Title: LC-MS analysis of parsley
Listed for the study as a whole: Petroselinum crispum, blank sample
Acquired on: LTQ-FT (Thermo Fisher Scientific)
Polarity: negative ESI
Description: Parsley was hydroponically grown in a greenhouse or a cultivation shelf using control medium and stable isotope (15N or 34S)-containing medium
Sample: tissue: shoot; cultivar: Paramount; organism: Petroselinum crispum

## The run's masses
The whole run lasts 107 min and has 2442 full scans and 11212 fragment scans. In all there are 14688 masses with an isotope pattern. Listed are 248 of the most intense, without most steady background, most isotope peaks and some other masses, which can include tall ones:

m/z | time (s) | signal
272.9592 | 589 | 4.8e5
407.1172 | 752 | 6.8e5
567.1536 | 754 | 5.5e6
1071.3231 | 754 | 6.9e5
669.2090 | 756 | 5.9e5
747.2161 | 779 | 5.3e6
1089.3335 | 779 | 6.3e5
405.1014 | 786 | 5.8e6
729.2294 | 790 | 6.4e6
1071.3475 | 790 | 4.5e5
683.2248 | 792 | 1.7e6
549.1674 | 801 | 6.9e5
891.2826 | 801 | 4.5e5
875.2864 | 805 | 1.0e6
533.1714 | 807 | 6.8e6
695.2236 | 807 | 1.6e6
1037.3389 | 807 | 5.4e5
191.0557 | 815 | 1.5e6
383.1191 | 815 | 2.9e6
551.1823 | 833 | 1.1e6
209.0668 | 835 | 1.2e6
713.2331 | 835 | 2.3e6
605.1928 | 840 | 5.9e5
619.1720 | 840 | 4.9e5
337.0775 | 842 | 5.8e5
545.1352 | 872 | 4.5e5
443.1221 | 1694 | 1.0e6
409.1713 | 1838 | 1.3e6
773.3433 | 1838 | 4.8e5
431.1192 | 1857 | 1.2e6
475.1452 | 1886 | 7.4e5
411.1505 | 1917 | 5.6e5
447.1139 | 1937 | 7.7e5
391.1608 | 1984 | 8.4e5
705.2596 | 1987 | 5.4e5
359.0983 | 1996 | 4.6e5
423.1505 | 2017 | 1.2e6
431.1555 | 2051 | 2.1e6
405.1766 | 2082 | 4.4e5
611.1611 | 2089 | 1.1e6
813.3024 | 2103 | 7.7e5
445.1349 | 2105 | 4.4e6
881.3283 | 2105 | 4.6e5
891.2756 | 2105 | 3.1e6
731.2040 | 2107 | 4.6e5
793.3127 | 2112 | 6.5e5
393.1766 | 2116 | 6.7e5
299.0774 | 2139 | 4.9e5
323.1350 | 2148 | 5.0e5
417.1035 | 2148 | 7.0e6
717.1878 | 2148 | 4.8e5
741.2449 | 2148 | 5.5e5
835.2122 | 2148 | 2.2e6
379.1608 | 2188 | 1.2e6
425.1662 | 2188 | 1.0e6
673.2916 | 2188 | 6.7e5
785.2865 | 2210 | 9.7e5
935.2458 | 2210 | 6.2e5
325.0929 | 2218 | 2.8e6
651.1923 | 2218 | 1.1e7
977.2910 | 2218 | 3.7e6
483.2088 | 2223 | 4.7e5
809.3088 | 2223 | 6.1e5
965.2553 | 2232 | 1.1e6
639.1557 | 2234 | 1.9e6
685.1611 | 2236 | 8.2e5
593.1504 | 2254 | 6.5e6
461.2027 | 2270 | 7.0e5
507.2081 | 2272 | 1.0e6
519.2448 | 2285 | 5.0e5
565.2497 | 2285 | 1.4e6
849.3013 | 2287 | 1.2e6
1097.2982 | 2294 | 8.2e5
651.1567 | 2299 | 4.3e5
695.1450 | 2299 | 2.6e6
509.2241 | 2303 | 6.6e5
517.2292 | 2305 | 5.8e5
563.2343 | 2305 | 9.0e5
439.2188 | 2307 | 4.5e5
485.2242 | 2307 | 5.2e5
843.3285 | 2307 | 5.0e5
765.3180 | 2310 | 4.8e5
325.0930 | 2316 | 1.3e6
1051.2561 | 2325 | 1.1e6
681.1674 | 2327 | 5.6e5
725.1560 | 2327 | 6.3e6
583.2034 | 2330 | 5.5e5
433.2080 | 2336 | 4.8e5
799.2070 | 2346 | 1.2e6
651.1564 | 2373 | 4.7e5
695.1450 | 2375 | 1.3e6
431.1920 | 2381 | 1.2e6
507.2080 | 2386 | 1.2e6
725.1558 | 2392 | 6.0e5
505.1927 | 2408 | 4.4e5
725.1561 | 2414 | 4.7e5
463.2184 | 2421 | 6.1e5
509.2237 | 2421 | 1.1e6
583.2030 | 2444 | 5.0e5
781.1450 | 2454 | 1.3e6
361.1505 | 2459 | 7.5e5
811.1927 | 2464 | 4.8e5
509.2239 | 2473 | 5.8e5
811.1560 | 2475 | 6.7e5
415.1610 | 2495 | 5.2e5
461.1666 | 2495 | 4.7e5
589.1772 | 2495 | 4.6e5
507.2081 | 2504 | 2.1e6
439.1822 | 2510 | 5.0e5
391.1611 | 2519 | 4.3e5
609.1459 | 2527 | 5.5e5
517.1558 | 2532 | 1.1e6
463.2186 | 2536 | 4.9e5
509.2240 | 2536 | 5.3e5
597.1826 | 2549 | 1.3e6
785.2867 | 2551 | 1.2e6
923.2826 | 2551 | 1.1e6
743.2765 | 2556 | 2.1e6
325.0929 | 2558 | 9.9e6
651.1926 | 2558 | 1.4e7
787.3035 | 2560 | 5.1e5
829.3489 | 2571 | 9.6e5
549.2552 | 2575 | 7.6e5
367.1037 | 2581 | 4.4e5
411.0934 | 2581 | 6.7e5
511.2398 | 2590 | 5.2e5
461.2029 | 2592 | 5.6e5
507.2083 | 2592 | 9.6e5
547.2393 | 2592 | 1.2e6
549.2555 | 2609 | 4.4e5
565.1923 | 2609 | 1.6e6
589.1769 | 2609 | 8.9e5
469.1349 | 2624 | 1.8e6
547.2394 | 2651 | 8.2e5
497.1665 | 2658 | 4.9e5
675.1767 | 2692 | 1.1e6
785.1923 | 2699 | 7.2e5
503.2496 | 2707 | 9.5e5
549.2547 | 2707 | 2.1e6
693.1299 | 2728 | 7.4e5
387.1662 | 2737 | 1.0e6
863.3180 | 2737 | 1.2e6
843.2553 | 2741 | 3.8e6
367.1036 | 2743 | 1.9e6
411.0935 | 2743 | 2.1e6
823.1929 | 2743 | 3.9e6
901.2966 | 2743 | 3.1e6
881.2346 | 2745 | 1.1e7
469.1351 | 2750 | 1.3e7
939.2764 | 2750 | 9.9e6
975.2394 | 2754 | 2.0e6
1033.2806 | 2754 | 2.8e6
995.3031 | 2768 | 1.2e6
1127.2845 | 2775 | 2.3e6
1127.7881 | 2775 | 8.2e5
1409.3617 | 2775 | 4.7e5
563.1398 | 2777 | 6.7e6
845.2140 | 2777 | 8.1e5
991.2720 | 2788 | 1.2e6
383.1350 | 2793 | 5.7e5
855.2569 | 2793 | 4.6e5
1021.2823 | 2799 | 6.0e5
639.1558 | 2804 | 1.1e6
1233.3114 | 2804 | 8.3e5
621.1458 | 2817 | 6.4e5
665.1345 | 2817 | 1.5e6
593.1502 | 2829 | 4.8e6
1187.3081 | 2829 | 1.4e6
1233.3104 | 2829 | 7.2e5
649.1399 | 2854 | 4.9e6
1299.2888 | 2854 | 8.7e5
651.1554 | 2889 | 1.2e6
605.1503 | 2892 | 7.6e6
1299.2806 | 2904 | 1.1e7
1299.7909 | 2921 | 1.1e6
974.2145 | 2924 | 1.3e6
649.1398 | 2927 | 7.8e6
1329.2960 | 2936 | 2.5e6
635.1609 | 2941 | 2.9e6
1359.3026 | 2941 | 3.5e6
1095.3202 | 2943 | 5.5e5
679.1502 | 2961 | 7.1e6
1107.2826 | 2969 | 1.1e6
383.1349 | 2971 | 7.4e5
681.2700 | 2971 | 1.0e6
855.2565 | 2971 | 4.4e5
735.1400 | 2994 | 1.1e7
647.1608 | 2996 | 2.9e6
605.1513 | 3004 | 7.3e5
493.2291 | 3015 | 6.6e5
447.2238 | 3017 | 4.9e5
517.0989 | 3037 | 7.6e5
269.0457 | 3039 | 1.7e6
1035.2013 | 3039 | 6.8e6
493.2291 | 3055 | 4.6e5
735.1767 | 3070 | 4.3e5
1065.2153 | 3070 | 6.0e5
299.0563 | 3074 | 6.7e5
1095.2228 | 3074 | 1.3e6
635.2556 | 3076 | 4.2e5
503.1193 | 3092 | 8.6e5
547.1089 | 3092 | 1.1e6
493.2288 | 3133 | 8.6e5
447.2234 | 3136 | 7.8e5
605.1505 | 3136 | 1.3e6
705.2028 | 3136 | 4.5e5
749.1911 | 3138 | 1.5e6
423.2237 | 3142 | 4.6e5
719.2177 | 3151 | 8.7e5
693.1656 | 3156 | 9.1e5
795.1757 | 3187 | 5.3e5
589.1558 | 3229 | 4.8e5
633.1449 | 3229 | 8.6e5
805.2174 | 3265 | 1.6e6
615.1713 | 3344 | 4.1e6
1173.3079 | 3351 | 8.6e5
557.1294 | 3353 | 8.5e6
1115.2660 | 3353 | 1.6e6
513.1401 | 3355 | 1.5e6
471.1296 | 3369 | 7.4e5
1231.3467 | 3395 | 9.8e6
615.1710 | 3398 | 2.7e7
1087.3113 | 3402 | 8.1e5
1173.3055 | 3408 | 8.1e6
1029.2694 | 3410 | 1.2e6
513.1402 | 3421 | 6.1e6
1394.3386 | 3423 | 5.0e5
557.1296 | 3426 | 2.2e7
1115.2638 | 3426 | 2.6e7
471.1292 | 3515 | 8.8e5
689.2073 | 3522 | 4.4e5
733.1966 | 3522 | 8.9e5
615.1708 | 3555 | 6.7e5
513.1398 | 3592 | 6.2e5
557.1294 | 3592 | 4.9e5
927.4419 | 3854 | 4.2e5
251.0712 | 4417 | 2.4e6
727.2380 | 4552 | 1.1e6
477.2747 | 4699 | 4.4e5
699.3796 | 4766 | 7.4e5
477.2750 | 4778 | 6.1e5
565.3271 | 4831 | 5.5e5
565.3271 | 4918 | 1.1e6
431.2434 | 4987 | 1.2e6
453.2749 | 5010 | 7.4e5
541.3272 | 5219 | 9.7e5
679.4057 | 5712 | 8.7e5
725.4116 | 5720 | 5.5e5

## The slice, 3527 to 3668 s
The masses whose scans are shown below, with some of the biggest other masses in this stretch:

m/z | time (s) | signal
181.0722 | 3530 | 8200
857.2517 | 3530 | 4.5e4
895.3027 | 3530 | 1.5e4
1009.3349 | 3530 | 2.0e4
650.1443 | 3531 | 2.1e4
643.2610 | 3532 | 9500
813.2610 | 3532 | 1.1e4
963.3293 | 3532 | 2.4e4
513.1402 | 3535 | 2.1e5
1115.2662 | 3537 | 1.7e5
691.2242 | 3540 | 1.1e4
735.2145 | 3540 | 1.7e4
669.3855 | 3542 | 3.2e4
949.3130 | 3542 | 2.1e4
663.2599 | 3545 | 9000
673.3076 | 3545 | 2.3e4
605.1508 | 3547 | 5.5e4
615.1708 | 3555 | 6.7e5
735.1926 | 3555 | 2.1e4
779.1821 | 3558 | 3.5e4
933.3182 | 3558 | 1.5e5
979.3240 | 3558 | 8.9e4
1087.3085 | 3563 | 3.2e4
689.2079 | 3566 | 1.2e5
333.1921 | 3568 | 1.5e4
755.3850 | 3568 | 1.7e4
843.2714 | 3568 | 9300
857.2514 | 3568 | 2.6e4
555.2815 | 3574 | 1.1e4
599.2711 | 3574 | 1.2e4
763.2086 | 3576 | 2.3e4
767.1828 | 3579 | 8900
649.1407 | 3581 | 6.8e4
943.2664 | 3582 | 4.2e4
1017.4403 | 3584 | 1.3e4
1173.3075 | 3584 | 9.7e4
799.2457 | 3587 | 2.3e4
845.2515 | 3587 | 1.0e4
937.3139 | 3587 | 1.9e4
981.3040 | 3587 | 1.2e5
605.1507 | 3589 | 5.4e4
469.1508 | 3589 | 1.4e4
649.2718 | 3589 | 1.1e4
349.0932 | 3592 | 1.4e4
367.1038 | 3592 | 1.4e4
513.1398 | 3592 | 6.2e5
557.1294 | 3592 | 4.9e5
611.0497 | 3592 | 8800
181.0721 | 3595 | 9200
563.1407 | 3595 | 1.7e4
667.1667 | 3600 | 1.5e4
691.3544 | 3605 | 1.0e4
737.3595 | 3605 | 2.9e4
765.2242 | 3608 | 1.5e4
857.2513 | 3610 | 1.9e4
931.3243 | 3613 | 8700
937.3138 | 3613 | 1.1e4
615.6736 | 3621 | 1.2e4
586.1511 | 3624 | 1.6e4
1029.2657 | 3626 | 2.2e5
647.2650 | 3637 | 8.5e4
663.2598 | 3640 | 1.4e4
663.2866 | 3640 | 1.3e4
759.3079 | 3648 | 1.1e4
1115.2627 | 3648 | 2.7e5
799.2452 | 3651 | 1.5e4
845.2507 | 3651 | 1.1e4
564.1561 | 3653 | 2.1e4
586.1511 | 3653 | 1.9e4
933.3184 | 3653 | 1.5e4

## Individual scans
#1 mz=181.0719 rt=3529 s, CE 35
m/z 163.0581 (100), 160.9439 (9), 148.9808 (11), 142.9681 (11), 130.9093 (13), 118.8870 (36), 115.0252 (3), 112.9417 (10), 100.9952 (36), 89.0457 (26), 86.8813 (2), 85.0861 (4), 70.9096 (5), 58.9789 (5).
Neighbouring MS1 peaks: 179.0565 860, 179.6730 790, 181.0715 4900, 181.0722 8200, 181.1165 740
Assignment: C6H13O6-; most likely C6H14O6 as [M-H]-. No structure assigned.

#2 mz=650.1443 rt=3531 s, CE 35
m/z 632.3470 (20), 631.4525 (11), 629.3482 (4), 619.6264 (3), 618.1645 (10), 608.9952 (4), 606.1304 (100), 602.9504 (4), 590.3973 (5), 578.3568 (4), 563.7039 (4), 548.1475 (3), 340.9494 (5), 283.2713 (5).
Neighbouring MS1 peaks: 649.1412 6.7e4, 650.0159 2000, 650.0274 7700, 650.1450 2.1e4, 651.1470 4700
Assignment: Ranked ion formulas (unconfirmed): C20H33N3O19P- 0.55. Top candidate: [M-H]- of C20H34N3O19P. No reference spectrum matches.

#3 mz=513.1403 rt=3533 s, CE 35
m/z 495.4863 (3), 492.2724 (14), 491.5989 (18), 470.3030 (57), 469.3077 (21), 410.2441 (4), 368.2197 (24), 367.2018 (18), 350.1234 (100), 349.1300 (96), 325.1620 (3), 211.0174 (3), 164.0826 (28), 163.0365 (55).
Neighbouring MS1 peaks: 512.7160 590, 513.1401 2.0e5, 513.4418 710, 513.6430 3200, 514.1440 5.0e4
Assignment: The ion is C26H25O11-. A better scan would help confirm this. Some main peaks are unassigned, so the spectrum may be mixed.

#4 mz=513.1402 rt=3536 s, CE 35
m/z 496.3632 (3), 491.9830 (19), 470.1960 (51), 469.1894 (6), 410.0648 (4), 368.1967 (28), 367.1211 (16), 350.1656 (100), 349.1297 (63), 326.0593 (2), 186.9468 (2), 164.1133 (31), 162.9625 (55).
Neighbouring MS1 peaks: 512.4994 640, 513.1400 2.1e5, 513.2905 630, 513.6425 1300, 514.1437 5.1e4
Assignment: The ion is C26H25O11-. A better scan would help confirm this. Some main peaks are unassigned, so the spectrum may be mixed.

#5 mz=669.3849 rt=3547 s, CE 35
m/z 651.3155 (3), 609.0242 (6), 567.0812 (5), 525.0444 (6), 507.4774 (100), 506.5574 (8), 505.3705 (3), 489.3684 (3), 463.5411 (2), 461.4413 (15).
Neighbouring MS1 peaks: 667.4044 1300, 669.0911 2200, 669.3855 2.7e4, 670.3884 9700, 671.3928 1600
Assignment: Tentative composition C35H57O12-. A better scan would help confirm this. Some main peaks are unassigned, so the spectrum may be mixed.

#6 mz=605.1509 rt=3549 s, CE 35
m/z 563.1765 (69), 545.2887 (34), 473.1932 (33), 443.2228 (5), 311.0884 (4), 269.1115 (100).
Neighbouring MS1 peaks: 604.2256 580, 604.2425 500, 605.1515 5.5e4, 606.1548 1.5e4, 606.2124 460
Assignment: The ion is C28H29O15-. A better scan would help confirm this. Some main peaks are unassigned, so the spectrum may be mixed.

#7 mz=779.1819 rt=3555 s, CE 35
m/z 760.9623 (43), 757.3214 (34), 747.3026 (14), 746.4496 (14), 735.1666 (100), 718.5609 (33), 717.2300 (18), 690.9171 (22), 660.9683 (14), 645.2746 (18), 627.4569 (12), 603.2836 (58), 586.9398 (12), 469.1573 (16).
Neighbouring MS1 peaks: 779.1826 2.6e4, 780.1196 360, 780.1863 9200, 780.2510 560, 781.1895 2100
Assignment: Tentative composition C38H35O18-. Some main peaks are unassigned, so the spectrum may be mixed.

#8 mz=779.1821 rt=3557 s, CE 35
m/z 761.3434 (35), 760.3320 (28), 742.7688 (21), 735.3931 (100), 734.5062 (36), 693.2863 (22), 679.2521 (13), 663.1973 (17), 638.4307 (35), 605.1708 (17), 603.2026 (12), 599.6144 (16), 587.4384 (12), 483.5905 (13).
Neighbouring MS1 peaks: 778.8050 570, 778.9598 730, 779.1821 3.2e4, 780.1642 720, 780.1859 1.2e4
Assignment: Tentative composition C38H35O18-. Some main peaks are unassigned, so the spectrum may be mixed.

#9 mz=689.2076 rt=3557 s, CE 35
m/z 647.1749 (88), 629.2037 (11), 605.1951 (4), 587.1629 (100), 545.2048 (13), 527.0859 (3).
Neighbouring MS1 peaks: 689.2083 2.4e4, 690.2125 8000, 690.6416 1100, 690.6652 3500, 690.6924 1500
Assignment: Ranked ion formulas (unconfirmed): C44H31F2N2O2S- 0.32. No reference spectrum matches.

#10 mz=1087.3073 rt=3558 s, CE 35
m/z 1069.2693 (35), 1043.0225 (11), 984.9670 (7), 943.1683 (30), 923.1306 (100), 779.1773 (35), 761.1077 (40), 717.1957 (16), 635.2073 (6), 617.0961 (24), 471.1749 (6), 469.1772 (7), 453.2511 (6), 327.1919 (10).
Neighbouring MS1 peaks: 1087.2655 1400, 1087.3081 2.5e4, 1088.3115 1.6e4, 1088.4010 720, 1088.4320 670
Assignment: Tentative composition C54H55O24-. A better scan would help confirm this. Some main peaks are unassigned, so the spectrum may be mixed.

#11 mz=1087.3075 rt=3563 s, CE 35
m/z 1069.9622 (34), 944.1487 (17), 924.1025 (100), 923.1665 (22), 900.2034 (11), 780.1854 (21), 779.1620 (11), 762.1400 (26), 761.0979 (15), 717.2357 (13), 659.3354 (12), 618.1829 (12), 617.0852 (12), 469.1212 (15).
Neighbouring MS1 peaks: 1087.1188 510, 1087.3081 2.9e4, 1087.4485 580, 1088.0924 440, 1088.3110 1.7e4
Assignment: Tentative composition C54H55O24-. A better scan would help confirm this. Some main peaks are unassigned, so the spectrum may be mixed.

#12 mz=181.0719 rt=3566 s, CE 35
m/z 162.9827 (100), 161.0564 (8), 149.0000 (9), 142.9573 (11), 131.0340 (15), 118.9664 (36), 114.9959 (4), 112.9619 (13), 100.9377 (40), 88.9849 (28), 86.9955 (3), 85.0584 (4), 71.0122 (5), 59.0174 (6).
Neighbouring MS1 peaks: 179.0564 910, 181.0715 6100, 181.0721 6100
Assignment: Tentative composition C6H13O6-. A better scan would help confirm this. Some main peaks are unassigned, so the spectrum may be mixed. The spectrum may be mixed.

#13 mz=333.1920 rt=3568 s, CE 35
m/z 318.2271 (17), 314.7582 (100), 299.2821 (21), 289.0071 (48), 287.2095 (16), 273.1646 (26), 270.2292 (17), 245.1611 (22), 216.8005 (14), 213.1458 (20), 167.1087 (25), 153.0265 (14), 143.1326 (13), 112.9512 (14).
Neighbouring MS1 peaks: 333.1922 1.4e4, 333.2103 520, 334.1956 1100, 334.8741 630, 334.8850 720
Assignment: Tentative composition C16H29O7-. Some main peaks are unassigned, so the spectrum may be mixed.

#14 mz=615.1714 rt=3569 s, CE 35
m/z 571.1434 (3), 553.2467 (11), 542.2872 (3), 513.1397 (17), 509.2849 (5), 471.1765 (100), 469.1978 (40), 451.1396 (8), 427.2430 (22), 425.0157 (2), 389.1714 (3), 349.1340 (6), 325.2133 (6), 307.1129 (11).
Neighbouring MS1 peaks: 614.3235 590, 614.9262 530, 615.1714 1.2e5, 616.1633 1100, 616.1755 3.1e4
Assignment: Ranked ion formulas (unconfirmed): C22H37N2O14P2- 0.24. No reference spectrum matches.

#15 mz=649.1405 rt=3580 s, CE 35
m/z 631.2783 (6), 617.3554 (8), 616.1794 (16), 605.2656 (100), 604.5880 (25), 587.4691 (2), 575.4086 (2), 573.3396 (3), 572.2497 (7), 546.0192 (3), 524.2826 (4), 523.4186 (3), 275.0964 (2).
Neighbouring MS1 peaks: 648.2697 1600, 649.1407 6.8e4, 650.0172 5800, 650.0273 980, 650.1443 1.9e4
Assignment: Tentative composition C29H29O17-. A better scan would help confirm this. Some main peaks are unassigned, so the spectrum may be mixed.

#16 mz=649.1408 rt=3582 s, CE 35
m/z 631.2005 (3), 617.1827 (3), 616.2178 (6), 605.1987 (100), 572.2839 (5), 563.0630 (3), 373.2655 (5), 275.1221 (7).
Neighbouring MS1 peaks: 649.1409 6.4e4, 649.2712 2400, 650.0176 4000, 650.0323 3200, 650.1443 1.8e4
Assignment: Tentative composition C29H29O17-. A better scan would help confirm this. Some main peaks are unassigned, so the spectrum may be mixed.

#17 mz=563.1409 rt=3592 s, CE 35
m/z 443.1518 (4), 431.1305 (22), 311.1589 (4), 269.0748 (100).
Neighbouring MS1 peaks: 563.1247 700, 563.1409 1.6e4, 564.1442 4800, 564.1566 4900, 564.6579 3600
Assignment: Ranked ion formulas (unconfirmed): C18H33N2O14P2- 0.09. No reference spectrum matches.

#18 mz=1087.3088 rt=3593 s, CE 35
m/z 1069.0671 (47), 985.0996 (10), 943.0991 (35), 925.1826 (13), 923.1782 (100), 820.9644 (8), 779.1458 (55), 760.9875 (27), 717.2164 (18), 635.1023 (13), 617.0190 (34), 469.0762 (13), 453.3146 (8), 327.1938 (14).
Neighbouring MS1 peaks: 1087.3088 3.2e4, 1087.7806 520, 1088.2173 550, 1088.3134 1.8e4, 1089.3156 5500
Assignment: Tentative composition C54H55O24-. Some main peaks are unassigned, so the spectrum may be mixed.

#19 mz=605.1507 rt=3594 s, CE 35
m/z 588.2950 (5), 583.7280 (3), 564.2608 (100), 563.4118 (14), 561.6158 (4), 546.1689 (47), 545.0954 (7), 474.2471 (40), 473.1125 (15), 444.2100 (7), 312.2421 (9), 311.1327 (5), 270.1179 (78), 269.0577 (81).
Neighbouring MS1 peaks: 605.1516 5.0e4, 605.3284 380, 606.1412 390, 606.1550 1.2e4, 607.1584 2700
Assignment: The ion is C28H29O15-. A better scan would help confirm this. Some main peaks are unassigned, so the spectrum may be mixed.

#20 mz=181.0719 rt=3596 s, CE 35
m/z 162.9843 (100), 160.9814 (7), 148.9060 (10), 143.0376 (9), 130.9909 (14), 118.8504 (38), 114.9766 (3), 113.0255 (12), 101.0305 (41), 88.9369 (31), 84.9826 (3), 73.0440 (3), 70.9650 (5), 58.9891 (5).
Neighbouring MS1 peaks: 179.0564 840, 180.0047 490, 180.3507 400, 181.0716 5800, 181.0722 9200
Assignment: Tentative composition C6H13O6-. A better scan would help confirm this. Some main peaks are unassigned, so the spectrum may be mixed.

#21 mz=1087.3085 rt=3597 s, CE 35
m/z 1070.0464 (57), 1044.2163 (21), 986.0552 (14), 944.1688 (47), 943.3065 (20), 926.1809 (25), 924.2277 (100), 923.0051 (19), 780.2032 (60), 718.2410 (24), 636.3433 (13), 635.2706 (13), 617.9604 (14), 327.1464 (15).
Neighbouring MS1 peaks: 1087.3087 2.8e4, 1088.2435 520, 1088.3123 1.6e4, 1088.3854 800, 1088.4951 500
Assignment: Tentative composition C54H55O24-. Estimated probability 0.59.
Peaks:
- m/z 944.1688 C45H36O23-•
- m/z 943.3065 C49H51O19-
- m/z 924.2277 C51H40O17-•
- m/z 780.2032 C42H36O15-•
- m/z 636.3433 C41H48O6-•
- m/z 635.2706 C32H43O13-
- m/z 327.1464 C16H23O7-

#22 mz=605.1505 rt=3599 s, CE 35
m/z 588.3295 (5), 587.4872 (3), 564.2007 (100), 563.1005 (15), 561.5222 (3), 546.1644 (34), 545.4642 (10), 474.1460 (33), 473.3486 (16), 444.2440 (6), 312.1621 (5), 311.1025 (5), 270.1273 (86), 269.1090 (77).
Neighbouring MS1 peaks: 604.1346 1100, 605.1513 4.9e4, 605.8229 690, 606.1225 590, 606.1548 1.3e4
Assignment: The ion is C28H29O15-. A better scan would help confirm this. Some main peaks are unassigned, so the spectrum may be mixed.

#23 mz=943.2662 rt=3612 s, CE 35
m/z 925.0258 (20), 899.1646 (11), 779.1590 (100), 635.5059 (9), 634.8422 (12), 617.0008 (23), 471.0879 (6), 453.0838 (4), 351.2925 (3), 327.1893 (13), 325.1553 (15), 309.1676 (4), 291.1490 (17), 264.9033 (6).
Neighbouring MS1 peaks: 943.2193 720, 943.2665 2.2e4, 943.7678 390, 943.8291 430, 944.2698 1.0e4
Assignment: Tentative composition C48H47O20-. A better scan would help confirm this.

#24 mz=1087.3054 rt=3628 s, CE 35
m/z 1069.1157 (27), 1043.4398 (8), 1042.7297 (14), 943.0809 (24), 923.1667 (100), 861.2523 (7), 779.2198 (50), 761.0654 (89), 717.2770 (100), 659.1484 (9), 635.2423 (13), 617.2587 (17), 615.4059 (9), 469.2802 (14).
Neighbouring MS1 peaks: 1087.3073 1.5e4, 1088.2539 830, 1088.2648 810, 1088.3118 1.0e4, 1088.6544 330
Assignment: Tentative composition C54H55O24-. A better scan would help confirm this. Estimated probability 0.74.
Peaks:
- m/z 861.2523 C51H41O13-
- m/z 779.2198 C39H39O17-
- m/z 761.0654 C35H21O20-
- m/z 717.2770 C36H45O15-
- m/z 659.1484 C27H31O19-
- m/z 617.2587 C32H41O12-

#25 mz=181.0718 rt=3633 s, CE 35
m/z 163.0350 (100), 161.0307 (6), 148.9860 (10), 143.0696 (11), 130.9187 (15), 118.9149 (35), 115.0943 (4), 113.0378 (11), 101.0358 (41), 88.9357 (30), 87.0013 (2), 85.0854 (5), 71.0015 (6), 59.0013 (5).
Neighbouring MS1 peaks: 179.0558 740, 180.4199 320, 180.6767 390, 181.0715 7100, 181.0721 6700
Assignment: Tentative composition C6H13O6-. A better scan would help confirm this. Some main peaks are unassigned, so the spectrum may be mixed. The spectrum may be mixed.

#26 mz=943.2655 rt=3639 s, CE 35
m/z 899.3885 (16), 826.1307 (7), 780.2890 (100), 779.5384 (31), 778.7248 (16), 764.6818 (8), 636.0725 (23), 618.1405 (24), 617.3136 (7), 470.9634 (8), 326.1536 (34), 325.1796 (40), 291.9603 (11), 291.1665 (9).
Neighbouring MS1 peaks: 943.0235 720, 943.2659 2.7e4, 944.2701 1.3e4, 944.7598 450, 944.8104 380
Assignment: Tentative composition C48H47O20-. A better scan would help confirm this. Some main peaks are unassigned, so the spectrum may be mixed.

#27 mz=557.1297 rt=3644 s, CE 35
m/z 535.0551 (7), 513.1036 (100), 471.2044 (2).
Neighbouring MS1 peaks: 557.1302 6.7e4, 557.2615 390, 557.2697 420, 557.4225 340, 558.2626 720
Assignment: Ranked ion formulas (unconfirmed): C27H25O13- 0.62. Top candidate: [M-H]- of C27H26O13. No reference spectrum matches.

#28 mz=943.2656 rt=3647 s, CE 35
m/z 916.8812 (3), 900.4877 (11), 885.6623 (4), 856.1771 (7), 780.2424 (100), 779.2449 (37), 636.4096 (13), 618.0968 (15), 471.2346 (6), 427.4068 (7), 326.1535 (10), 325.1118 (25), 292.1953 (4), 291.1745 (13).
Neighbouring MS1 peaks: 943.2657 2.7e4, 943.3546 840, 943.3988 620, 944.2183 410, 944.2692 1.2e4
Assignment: Tentative composition C48H47O20-. A better scan would help confirm this. Estimated probability 0.75.
Peaks:
- m/z 780.2424 C43H40O14-•
- m/z 471.2346 C34H31O2-
- m/z 326.1535 C20H22O4-•
- m/z 291.1745 C21H23O-

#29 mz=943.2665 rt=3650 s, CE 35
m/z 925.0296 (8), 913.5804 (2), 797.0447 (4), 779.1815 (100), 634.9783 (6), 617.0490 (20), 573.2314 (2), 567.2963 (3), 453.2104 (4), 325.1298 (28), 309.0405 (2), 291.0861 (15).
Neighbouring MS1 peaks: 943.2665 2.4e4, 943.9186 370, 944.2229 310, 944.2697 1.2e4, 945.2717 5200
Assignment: Tentative composition C48H47O20-. A better scan would help confirm this. Estimated probability 0.75.
Peaks:
- m/z 779.1815 C38H35O18-
- m/z 325.1298 C16H21O7-

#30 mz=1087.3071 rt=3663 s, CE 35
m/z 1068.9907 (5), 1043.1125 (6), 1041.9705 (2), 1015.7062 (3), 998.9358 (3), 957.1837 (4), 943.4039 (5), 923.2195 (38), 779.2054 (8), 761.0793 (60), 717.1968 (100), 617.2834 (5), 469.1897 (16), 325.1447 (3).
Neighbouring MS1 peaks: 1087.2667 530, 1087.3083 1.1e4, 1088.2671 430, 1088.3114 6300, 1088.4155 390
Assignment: Tentative composition C54H55O24-. A better scan would help confirm this. Estimated probability 0.77.
Peaks:
- m/z 923.2195 C51H39O17-
- m/z 779.2054 C35H39O20-
- m/z 717.1968 C41H33O12-

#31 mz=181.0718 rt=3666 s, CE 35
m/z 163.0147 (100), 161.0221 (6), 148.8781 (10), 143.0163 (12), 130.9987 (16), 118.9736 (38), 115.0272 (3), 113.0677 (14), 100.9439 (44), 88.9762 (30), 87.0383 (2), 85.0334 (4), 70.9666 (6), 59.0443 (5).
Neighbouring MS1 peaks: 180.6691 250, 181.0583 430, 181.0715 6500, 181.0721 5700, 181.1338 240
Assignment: Tentative composition C6H13O6-. A better scan would help confirm this. Some main peaks are unassigned, so the spectrum may be mixed. The spectrum may be mixed.

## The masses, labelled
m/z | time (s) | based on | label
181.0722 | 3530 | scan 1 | probably C6H14O6 [M-H]-
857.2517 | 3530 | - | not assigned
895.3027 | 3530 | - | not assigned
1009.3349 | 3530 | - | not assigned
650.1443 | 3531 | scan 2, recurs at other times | not assigned (perhaps background, or a peak's tail)
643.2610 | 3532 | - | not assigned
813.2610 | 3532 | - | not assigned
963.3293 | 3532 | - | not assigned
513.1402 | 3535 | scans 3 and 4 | probably C26H25O11- (the spectrum may be mixed)
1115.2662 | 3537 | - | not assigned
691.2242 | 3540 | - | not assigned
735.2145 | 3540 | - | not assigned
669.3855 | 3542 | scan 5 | tentatively C35H57O12- (the spectrum may be mixed)
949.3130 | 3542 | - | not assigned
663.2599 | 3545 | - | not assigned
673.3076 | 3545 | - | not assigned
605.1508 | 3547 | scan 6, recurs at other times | probably C28H29O15- (the spectrum may be mixed) (perhaps background, or a peak's tail)
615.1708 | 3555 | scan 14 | not assigned
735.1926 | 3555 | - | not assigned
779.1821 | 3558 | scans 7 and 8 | tentatively C38H35O18- (the spectrum may be mixed)
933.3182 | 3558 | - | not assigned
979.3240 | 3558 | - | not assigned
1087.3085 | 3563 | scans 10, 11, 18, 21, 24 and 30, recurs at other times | tentatively C54H55O24- (the spectrum may be mixed) (perhaps background, or a peak's tail)
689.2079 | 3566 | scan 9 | not assigned
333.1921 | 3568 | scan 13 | tentatively C16H29O7- (the spectrum may be mixed)
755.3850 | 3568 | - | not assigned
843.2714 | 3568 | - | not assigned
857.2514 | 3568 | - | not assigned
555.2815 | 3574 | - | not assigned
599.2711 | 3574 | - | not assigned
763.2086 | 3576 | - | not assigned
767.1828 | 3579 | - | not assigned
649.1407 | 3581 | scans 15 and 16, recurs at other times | tentatively C29H29O17- (the spectrum may be mixed) (perhaps background, or a peak's tail)
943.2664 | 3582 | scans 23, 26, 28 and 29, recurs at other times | tentatively C48H47O20- (perhaps background, or a peak's tail)
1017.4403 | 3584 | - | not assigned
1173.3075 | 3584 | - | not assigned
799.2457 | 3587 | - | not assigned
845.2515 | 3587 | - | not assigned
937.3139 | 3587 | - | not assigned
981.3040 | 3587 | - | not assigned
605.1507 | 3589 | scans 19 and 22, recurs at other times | probably C28H29O15- (the spectrum may be mixed) (perhaps background, or a peak's tail)
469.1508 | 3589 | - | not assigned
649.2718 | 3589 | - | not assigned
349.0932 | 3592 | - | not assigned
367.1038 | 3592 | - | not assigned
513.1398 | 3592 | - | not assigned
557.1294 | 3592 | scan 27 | not assigned
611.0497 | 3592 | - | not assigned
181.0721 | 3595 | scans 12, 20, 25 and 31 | tentatively C6H13O6- (the spectrum may be mixed)
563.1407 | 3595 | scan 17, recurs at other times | not assigned (perhaps background, or a peak's tail)
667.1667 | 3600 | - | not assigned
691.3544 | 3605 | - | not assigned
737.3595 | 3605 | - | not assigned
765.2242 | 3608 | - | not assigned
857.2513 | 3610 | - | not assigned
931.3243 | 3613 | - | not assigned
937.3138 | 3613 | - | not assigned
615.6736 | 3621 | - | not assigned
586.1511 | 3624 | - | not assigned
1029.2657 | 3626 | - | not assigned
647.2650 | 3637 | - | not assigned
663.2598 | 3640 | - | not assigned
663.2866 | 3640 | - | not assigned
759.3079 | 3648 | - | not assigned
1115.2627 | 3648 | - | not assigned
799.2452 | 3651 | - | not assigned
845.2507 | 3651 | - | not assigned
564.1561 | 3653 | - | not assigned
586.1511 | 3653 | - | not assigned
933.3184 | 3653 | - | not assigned